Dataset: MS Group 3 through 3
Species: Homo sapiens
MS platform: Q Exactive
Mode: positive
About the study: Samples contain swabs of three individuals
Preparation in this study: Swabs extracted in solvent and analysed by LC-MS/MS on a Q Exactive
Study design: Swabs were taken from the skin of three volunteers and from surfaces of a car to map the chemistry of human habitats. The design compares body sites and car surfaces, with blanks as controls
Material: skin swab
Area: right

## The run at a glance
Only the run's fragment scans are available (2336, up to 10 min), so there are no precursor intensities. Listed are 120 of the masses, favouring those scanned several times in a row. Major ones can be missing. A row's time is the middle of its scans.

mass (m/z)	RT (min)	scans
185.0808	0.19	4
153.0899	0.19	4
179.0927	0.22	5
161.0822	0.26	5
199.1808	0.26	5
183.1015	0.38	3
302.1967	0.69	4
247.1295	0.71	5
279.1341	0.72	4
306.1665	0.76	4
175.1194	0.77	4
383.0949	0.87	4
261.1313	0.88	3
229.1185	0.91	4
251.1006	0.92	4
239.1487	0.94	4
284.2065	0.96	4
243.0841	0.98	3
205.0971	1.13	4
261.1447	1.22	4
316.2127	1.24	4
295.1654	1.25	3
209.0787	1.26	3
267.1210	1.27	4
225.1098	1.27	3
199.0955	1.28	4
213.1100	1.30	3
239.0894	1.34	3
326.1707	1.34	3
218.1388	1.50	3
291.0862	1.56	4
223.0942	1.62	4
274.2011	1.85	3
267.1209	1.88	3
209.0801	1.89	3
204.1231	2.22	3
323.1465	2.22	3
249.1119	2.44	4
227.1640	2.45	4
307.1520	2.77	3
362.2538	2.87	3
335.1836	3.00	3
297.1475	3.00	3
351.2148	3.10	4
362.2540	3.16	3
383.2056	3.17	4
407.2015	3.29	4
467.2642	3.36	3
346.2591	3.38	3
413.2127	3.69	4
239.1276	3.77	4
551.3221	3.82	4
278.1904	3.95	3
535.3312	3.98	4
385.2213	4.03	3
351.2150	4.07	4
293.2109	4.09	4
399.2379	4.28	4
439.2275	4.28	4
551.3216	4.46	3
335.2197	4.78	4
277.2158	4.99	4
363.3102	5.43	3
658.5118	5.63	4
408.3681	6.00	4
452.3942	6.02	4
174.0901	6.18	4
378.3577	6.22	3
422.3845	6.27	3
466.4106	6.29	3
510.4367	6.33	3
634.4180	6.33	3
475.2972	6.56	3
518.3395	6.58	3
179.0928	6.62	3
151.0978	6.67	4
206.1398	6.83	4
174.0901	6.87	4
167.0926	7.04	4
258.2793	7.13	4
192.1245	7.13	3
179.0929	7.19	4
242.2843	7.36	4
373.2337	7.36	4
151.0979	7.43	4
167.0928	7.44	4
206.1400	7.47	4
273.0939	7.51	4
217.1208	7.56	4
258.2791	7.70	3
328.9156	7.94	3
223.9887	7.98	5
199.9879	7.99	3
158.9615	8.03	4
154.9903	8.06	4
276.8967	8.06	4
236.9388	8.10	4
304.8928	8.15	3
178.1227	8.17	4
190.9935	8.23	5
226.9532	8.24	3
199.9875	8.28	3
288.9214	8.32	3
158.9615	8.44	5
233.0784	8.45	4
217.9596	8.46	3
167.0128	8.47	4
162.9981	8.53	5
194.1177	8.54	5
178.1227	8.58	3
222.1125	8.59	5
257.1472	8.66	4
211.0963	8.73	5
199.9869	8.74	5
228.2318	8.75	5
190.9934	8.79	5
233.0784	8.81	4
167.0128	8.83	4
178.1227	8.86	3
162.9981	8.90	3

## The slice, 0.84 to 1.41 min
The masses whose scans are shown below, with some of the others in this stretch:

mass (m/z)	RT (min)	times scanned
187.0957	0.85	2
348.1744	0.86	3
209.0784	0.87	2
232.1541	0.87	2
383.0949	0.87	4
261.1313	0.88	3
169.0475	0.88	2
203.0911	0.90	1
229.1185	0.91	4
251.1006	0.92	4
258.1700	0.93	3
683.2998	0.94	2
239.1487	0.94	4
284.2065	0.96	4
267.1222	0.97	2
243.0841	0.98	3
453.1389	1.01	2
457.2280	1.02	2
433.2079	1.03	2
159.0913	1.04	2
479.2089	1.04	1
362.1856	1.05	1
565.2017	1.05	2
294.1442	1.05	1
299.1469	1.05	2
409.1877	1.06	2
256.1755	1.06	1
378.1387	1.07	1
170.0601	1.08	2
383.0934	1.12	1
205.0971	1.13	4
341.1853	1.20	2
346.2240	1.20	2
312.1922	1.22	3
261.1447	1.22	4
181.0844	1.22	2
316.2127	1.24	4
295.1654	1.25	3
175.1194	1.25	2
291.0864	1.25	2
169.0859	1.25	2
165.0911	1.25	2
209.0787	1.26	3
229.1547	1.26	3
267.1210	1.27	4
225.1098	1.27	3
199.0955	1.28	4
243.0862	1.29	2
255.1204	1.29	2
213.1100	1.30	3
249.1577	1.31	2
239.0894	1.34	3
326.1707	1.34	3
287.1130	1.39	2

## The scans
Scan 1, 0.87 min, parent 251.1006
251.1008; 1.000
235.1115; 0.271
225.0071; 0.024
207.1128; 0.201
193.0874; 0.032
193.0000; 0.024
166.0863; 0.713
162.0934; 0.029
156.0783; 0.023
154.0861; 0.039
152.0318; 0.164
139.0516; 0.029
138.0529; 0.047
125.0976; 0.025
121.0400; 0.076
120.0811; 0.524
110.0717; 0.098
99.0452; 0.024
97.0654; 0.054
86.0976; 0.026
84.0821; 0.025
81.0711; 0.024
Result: Best ion formula, uncertain: C10H16N2NaO4+. This scan alone may not settle the call. Confidence 0.70.
Candidates for C10H16N2O4 [M+Na]+, with the chance of each: 3-(3,6-dioxo-5-propan-2-ylpiperazin-2-yl)propanoic acid, CC(C)C1NC(=O)C(CCC(=O)O)NC1=O 0.23; not listed 0.77
Peak assignments: 97.0654: C6H9O+; 120.0811: C8H10N+; 121.0400: C6H5N2O+; 138.0529: C5H9NNaO2+; 152.0318: C5H7NNaO3+ (loss of C5H9NO); 154.0861: C8H12NO2+ (loss of C2H4NNaO2); 166.0863: C9H12NO2+ (loss of CH4NNaO2); 251.1008: C10H16N2NaO4+ precursor

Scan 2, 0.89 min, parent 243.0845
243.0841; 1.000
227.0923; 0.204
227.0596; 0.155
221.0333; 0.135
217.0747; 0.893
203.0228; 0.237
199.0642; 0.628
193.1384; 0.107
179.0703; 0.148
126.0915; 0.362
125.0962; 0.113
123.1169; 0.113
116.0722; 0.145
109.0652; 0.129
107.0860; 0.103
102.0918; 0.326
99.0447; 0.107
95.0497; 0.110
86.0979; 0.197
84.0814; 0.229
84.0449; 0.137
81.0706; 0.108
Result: Fragments with one fitting formula: 99.0447 C5H7O2+, 84.0814 C5H10N+, 84.0449 C4H6NO+, 81.0706 C6H9+. Often a marker: 84.0814 (lysine or pipecolate immonium), 84.0449 (glutamate or glutamine fragment); isomers are possible. Formula: undetermined. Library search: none.

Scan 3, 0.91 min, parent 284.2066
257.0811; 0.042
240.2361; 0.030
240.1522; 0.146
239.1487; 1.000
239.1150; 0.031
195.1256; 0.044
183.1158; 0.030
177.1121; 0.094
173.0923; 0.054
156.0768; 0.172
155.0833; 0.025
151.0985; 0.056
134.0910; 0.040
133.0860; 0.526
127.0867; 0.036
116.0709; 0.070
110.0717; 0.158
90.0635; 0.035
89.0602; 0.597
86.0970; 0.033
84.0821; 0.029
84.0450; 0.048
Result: [M+NH4]+ of C12H26O6; best candidate, uncertain: 3,6,9,12,15-Pentaoxaheptadecan-1-ol, CCOCCOCCOCCOCCOCCO. Confidence 0.52. Likely class: Organooxygen compounds.
Candidates for C12H26O6 [M+NH4]+, with the chance of each: 3,6,9,12,15-Pentaoxaheptadecan-1-ol, CCOCCOCCOCCOCCOCCO 0.52; not listed 0.48
Peak assignments: 89.0602: C4H9O2+; 133.0860: C6H13O3+; 239.1487: C10H23O6+ (loss of C2H7N)

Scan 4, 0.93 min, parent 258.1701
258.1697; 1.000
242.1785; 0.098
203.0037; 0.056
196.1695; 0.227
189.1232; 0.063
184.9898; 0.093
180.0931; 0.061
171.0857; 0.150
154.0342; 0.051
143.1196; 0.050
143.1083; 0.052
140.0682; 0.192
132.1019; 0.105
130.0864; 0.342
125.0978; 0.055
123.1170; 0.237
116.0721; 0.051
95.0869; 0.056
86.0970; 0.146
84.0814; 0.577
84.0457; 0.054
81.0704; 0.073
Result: Best ion formula, uncertain: C13H24NO4+. Confidence 0.59.
Peak assignments: 81.0704: C6H9+; 84.0814: C5H10N+; 86.0970: C5H12N+; 123.1170: C9H15+; 130.0864: C6H12NO2+; 132.1019: C6H14NO2+; 196.1695: C12H22NO+ (loss of CH2O3); 258.1697: C13H24NO4+ precursor

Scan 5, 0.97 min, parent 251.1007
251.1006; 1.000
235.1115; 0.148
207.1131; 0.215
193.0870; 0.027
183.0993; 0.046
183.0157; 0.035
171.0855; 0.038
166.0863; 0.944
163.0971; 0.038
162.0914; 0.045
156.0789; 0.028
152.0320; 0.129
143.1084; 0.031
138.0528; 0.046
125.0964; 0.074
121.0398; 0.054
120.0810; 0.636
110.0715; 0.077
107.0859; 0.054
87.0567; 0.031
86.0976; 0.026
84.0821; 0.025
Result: Likely formula C10H16N2O4 ([M+Na]+, ion C10H16N2NaO4+). This scan alone may not settle the call. Confidence 0.71.
Candidates for C10H16N2O4 [M+Na]+, with the chance of each: Pyroglutamylvaline, CC(C)C(NC(=O)C1CCC(=O)N1)C(=O)O 0.23; not listed 0.77
Peak assignments: 107.0859: C8H11+; 120.0810: C8H10N+; 121.0398: C6H5N2O+; 138.0528: C5H9NNaO2+; 152.0320: C5H7NNaO3+ (loss of C5H9NO); 162.0914: C10H12NO+; 163.0971: C7H15O4+ (loss of C3HN2Na); 166.0863: C9H12NO2+ (loss of CH4NNaO2); 183.0993: C8H16NaO3+ (loss of C2N2O); 251.1006: C10H16N2NaO4+ precursor

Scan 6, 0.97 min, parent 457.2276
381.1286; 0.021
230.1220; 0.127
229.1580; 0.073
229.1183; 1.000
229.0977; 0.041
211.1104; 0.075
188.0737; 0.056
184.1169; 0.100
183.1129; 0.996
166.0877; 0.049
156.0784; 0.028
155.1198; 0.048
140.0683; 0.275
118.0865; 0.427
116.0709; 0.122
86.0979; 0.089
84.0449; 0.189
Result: Best ion formula, uncertain: C20H33N4O8+. Confidence 0.79. Likely class: Carboxylic acids and derivatives.
Peak assignments: 84.0449: C4H6NO+; 116.0709: C5H10NO2+; 118.0865: C5H12NO2+; 183.1129: C9H15N2O2+; 229.0977: C13H13N2O2+; 229.1183: C10H17N2O4+; 229.1580: C16H21O+

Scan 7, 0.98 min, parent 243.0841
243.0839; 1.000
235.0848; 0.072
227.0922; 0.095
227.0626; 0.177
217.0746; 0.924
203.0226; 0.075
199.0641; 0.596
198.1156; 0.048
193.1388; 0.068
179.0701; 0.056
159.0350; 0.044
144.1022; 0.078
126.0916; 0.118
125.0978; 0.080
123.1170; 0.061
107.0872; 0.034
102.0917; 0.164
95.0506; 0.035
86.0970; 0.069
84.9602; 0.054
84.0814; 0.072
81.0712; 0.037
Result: Fragments with one fitting formula: 84.0814 C5H10N+. Formula: undetermined. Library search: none.

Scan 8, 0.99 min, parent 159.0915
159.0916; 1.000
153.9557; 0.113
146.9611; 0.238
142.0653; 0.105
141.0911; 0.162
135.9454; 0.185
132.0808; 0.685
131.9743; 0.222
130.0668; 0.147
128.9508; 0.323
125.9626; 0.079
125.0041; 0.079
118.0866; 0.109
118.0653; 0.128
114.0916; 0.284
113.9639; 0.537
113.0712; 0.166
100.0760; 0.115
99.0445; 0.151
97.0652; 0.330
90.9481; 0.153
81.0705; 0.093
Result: Likely formula C10H10N2 ([M+H]+, ion C10H11N2+). Some main peaks are unassigned, so the spectrum may be mixed.

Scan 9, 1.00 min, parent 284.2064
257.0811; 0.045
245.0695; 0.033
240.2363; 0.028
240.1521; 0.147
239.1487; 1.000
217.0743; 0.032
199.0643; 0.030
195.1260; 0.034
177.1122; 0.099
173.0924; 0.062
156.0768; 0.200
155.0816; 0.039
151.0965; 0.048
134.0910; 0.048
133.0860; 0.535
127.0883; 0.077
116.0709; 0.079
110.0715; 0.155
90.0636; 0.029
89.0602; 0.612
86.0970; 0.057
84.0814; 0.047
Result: [M+NH4]+ of C12H26O6; best candidate, uncertain: 3,6,9,12,15-Pentaoxaheptadecan-1-ol, CCOCCOCCOCCOCCOCCO. Confidence 0.52. Likely class: Organooxygen compounds.
Candidates for C12H26O6 [M+NH4]+, with the chance of each: 3,6,9,12,15-Pentaoxaheptadecan-1-ol, CCOCCOCCOCCOCCOCCO 0.52; not listed 0.48
Peak assignments: 89.0602: C4H9O2+; 133.0860: C6H13O3+; 151.0965: C6H15O4+; 239.1487: C10H23O6+ (loss of C2H7N)

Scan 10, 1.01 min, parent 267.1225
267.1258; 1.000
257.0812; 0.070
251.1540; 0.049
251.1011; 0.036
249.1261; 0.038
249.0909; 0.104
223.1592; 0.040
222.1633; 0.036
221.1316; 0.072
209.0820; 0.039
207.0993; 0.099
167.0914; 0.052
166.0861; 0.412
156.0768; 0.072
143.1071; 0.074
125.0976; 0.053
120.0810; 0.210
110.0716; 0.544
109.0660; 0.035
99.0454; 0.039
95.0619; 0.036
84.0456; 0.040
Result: Fragments with one fitting formula: 143.1071 C8H15O2+, 120.0810 C8H10N+. Often a marker: 120.0810 (phenylalanine immonium); isomers are possible. Formula: undetermined. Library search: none.

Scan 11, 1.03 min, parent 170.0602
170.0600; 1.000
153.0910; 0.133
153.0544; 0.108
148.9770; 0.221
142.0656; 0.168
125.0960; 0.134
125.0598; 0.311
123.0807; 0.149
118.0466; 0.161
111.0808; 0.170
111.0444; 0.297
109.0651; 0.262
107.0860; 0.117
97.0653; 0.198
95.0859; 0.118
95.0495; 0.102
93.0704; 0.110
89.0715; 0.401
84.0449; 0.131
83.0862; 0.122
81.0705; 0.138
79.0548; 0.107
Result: Composition C11H8NO+; not identified further. This ion alone may not settle the call. Some main peaks are unassigned, so the spectrum may be mixed.

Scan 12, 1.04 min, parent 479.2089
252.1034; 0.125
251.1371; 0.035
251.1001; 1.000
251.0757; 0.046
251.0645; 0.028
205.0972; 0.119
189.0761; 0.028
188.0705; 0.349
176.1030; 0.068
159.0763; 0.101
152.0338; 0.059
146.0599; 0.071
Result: Best ion formula, uncertain: C20H32N4NaO8+. Confidence 0.50.
Peak assignments: 146.0599: C9H8NO+; 152.0338: C7H6NO3+; 159.0763: C6H11N2O3+; 176.1030: C6H14N3O3+; 188.0705: C11H10NO2+; 205.0972: C11H13N2O2+

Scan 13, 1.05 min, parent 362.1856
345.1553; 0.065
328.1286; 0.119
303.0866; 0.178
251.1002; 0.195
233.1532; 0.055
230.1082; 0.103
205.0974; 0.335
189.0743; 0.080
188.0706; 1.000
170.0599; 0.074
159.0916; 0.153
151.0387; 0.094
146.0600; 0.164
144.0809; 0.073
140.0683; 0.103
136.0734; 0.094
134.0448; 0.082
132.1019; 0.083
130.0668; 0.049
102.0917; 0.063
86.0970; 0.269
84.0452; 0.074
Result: Likely formula C22H23N3O2 ([M+H]+, ion C22H24N3O2+). Confidence 0.77.
Peak assignments: 84.0452: C4H6NO+; 86.0970: C5H12N+; 102.0917: C5H12NO+; 132.1019: C6H14NO2+; 144.0809: C10H10N+; 146.0600: C9H8NO+; 159.0916: C10H11N2+; 170.0599: C11H8NO+; 188.0706: C11H10NO2+; 205.0974: C11H13N2O2+; 230.1082: C18H14+•

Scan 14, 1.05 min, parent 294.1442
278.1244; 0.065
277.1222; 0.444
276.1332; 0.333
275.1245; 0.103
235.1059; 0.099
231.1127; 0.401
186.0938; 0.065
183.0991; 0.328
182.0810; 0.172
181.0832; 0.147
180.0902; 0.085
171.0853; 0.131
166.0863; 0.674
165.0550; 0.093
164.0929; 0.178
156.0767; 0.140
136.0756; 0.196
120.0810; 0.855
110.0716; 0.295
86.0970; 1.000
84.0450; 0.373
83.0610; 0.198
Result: Tentatively Gln-Phe, NC(=O)CCC(N)C(=O)NC(Cc1ccccc1)C(=O)O or a related isomer (C14H19N3O4, [M+H]+). Confidence 0.50. Likely class: Carboxylic acids and derivatives.
Candidates for C14H19N3O4 [M+H]+, with the chance of each: Gln-Phe, NC(=O)CCC(N)C(=O)NC(Cc1ccccc1)C(=O)O 0.38; not listed 0.62
Peak assignments: 83.0610: C4H7N2+; 84.0450: C4H6NO+; 86.0970: C5H12N+; 110.0716: C5H8N3+; 120.0810: C8H10N+; 136.0756: C8H10NO+; 156.0767: C6H10N3O2+; 165.0550: C9H9O3+; 166.0863: C9H12NO2+; 182.0810: C9H12NO3+; 231.1127: C13H15N2O2+ (loss of CH5NO2); 276.1332: C14H18N3O3+ (loss of H2O)

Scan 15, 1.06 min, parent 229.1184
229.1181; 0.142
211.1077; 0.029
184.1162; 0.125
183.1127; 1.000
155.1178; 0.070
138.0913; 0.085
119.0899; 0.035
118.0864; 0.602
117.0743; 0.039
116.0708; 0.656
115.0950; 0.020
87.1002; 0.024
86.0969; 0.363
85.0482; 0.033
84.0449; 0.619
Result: Comes out with scan 5, and together they fit one molecule, C10H16N2O4, as [M+Na]+ there and [M+H]+ here. Level 3: C10H16N2O4 | [M+H]+ | Pyroglutamylvaline or isomer | CC(C)C(NC(=O)C1CCC(=O)N1)C(=O)O. Class: Organic acids and derivatives / Carboxylic acids and derivatives.
Peak assignments: 84.0449: C4H6NO+; 86.0969: C5H12N+; 116.0708: C5H10NO2+; 118.0864: C5H12NO2+; 138.0913: C8H12NO+ (loss of C2H5NO3); 155.1178: C8H15N2O+ (loss of C2H2O3); 183.1127: C9H15N2O2+ (loss of CH2O2); 211.1077: C10H15N2O3+ (loss of H2O); 229.1181: C10H17N2O4+ precursor

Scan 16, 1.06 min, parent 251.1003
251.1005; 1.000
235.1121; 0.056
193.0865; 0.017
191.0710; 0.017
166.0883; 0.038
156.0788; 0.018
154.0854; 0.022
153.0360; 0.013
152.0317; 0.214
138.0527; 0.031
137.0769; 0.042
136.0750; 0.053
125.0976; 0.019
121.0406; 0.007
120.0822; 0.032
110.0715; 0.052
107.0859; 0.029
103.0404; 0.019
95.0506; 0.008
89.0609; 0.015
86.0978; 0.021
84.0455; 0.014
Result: Elutes with scan 15, and together they fit one molecule, C10H16N2O4, as [M+H]+ there and [M+Na]+ here. Tentatively Pyroglutamylvaline, CC(C)C(NC(=O)C1CCC(=O)N1)C(=O)O or a related isomer (C10H16N2O4, [M+Na]+). Confidence 0.57. Likely class: Carboxylic acids and derivatives.
Candidates for C10H16N2O4 [M+Na]+, with the chance of each: Pyroglutamylvaline, CC(C)C(NC(=O)C1CCC(=O)N1)C(=O)O 0.21; not listed 0.79
Peak assignments: 84.0455: C4H6NO+; 107.0859: C8H11+; 136.0750: C8H10NO+; 138.0527: C5H9NNaO2+; 152.0317: C5H7NNaO3+ (loss of C5H9NO); 154.0854: C8H12NO2+ (loss of C2H4NNaO2); 156.0788: C9H11NNa+ (loss of CH5NO4); 251.1005: C10H16N2NaO4+ precursor

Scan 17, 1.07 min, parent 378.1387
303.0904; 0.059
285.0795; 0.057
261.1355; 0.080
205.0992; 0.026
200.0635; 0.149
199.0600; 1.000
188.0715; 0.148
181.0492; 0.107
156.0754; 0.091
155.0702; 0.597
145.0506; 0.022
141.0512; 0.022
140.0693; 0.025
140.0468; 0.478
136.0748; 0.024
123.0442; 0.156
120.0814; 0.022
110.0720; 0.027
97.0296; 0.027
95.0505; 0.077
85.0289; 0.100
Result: [M+NH4]+ of C15H20O10: Glucosyringic acid, COc1cc(C(=O)O)cc(OC)c1OC1OC(CO)C(O)C(O)C1O, or an isomer much like it. Confidence 0.92. Likely class: Tannins.
Candidates for C15H20O10 [M+NH4]+, with the chance of each: Glucosyringic acid, COc1cc(C(=O)O)cc(OC)c1OC1OC(CO)C(O)C(O)C1O 0.39; Benzoic acid + 1O, 2MeO, O-Hex, COc1cc(C(=O)OC2OC(CO)C(O)C(O)C2O)cc(OC)c1O 0.12; not listed 0.49
Peak assignments: 85.0289: C4H5O2+; 123.0442: C7H7O2+; 140.0468: C7H8O3+•; 155.0702: C8H11O3+; 181.0492: C9H9O4+; 188.0715: C11H10NO2+; 199.0600: C9H11O5+

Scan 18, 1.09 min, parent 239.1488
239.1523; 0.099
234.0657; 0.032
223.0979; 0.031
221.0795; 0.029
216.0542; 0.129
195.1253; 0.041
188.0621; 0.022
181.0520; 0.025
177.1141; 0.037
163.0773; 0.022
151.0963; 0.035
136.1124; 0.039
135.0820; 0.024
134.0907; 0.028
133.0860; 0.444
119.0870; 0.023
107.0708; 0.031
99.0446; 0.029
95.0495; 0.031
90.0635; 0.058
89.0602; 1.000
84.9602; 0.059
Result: [M+H]+ of C10H22O6; best candidate, uncertain: pentaethylene glycol, OCCOCCOCCOCCOCCO. Confidence 0.52. Likely class: Organooxygen compounds.
Candidates for C10H22O6 [M+H]+, with the chance of each: pentaethylene glycol, OCCOCCOCCOCCOCCO 0.52; not listed 0.48
Peak assignments: 89.0602: C4H9O2+; 133.0860: C6H13O3+

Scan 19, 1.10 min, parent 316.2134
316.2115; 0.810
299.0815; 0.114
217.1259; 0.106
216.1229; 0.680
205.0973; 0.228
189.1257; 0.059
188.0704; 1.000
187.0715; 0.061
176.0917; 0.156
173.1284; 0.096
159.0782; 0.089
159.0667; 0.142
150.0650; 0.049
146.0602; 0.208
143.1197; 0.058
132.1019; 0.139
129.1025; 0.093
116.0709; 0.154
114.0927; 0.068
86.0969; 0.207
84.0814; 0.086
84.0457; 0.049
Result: Composition C16H30NO5+; not identified further. This scan alone may not settle the call.

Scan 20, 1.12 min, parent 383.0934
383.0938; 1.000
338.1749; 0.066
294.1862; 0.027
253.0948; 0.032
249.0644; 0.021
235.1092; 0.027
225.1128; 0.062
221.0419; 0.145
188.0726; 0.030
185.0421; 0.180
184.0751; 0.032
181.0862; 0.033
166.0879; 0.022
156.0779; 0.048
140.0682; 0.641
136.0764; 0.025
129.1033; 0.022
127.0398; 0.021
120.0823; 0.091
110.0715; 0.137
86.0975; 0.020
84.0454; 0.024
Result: Appears at about the same time as scan 17, and the two masses fit one molecule, C15H20O10, as [M+NH4]+ there and [M+Na]+ here. From this scan alone: Precursor loses C6H10O5 to 221.0419. Fragments with one fitting formula: 110.0715 C5H8N3+. Often a marker: 110.0715 (histidine immonium); isomers are possible. Formula: undetermined. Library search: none.

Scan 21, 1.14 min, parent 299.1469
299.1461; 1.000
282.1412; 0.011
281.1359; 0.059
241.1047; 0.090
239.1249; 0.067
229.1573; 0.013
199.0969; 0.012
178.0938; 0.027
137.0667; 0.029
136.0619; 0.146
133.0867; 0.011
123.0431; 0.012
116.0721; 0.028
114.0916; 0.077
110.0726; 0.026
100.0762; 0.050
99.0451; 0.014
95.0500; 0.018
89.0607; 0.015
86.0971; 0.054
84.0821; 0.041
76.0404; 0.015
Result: Precursor loses H2O to 281.1359. Formula candidates: C11H19N6O4+ 0.59. If right, neutral C11H18N6O4, [M+H]+. If C11H19N6O4+: assigned ions: 281.1359 C11H17N6O3+, 241.1047 C8H13N6O3+, 239.1249 C9H15N6O2+, 136.0619 C5H6N5+, 133.0867 C6H13O3+, 114.0916 C6H12NO+, 100.0762 C5H10NO+, 99.0451 C5H7O2+, 95.0500 C6H7O+, 89.0607 C4H9O2+, 86.0971 C5H12N+, 76.0404 C2H6NO2+. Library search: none.

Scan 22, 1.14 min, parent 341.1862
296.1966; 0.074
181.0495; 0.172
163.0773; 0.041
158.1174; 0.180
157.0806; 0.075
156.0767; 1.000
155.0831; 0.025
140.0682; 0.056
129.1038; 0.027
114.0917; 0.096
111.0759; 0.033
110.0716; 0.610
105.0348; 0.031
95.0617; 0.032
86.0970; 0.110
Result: Fragments with one fitting formula: 114.0917 C6H12NO+, 86.0970 C5H12N+. Formula: undetermined. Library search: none.

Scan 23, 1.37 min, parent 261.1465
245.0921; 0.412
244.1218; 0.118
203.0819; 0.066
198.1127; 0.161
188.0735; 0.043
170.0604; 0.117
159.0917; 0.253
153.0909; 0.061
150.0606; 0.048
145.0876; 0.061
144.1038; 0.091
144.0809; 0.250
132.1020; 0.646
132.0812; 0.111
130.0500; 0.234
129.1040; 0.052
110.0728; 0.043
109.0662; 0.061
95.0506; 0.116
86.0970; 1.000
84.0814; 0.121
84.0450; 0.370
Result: Fragments with one fitting formula: 132.1020 C6H14NO2+, 130.0500 C5H8NO3+, 86.0970 C5H12N+, 84.0814 C5H10N+, 84.0450 C4H6NO+. Often a marker: 86.0970 (leucine or isoleucine immonium), 84.0450 (glutamate or glutamine fragment); isomers are possible. Formula: undetermined. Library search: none.

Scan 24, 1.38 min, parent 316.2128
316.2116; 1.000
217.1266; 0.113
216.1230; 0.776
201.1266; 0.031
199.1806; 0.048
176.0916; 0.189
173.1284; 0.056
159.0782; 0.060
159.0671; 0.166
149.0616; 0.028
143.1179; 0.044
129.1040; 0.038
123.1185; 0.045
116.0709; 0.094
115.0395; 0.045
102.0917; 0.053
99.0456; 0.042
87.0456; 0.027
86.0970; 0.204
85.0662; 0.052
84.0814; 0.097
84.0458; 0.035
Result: Likely formula C16H29NO5 ([M+H]+, ion C16H30NO5+). This scan alone may not settle the call. Confidence 0.88.
Candidates for C16H29NO5 [M+H]+, with the chance of each: COC(=O)CCC(=O)OCCN1C(C)(C)CC(O)CC1(C)C 0.40; C=C(CC(=O)OC)OOCCN1C(C)(C)CC(O)CC1(C)C 0.05; COC(=O)CCC(=O)OCCN1C(C)(C)CCC(O)C1(C)C 0.03; not listed 0.52
Peak assignments: 84.0814: C5H10N+; 86.0970: C5H12N+; 102.0917: C5H12NO+; 115.0395: C5H7O3+; 116.0709: C5H10NO2+; 159.0671: C10H9NO+•; 176.0916: C7H14NO4+; 216.1230: C10H18NO4+; 316.2116: C16H30NO5+ precursor

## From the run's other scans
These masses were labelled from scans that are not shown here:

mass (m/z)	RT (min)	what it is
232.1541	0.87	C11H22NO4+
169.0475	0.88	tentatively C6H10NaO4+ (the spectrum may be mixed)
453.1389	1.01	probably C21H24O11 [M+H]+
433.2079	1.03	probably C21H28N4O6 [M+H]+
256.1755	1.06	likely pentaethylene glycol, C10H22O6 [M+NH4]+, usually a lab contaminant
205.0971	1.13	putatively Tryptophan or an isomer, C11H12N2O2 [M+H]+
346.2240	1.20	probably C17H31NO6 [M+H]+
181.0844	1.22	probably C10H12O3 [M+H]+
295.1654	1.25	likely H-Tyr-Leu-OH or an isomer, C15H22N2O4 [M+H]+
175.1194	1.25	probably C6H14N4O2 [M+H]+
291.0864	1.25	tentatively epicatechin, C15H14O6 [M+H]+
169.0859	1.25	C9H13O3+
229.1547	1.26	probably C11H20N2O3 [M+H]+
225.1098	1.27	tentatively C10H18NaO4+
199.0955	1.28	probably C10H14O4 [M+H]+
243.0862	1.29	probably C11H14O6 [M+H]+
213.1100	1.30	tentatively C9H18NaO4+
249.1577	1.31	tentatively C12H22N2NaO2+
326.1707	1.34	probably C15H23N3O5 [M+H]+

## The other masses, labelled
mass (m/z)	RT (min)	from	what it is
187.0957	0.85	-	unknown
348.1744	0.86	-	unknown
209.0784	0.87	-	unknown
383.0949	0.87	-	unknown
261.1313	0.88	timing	probably [M+Na]+ of the molecule that gives 239.1487 (tentatively pentaethylene glycol), usually a lab contaminant
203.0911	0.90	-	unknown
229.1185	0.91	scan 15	tentatively Pyroglutamylvaline or an isomer, C10H16N2O4 [M+H]+
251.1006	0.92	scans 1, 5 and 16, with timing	probably [M+Na]+ of the molecule that gives 229.1185 (tentatively Pyroglutamylvaline or an isomer)
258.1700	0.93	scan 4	tentatively C13H24NO4+
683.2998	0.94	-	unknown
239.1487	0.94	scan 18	tentatively pentaethylene glycol, C10H22O6 [M+H]+, usually a lab contaminant
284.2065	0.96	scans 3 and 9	tentatively 3,6,9,12,15-Pentaoxaheptadecan-1-ol, C12H26O6 [M+NH4]+, usually a lab contaminant
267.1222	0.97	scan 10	unknown
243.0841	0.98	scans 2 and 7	unknown
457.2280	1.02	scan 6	tentatively C20H33N4O8+
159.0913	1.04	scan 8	probably C10H10N2 [M+H]+ (the spectrum may be mixed)
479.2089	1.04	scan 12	tentatively C20H32N4NaO8+
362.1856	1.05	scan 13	probably C22H23N3O2 [M+H]+
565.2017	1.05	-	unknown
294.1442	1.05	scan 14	tentatively Gln-Phe or an isomer, C14H19N3O4 [M+H]+
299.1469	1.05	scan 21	unknown
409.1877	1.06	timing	probably [2M+H]+ of the molecule that gives 205.0971 (putatively Tryptophan or an isomer)
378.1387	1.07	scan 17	Glucosyringic acid or an isomer, C15H20O10 [M+NH4]+
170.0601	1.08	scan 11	probably C11H8NO+ (the spectrum may be mixed)
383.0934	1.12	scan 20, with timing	probably [M+Na]+ of the molecule that gives 378.1387 (Glucosyringic acid or an isomer)
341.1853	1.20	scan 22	unknown
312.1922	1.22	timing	probably [M+NH4]+ of the molecule that gives 295.1654 (likely H-Tyr-Leu-OH or an isomer)
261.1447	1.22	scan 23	unknown
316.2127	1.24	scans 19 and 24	probably C16H29NO5 [M+H]+
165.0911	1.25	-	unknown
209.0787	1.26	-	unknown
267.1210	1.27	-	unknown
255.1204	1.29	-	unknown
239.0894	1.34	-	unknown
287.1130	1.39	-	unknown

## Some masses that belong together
- At 0.91 min, 2 masses probably come from one molecule, tentatively Pyroglutamylvaline or an isomer (C10H16N2O4): 229.1185 [M+H]+ and 251.1006 [M+Na]+.
- At 0.94 min, 2 masses probably come from one molecule, tentatively pentaethylene glycol (C10H22O6), usually a lab contaminant: 239.1487 [M+H]+ and 261.1313 [M+Na]+.
- At 1.07 min, 2 masses probably come from one molecule, Glucosyringic acid or an isomer (C15H20O10): 378.1387 [M+NH4]+ and 383.0934 [M+Na]+.
- At 1.13 min, 2 masses probably come from one molecule, putatively Tryptophan or an isomer (C11H12N2O2): 205.0971 [M+H]+ and 409.1877 [2M+H]+.
- At 1.25 min, 2 masses probably come from one molecule, likely H-Tyr-Leu-OH or an isomer (C15H22N2O4): 295.1654 [M+H]+ and 312.1922 [M+NH4]+.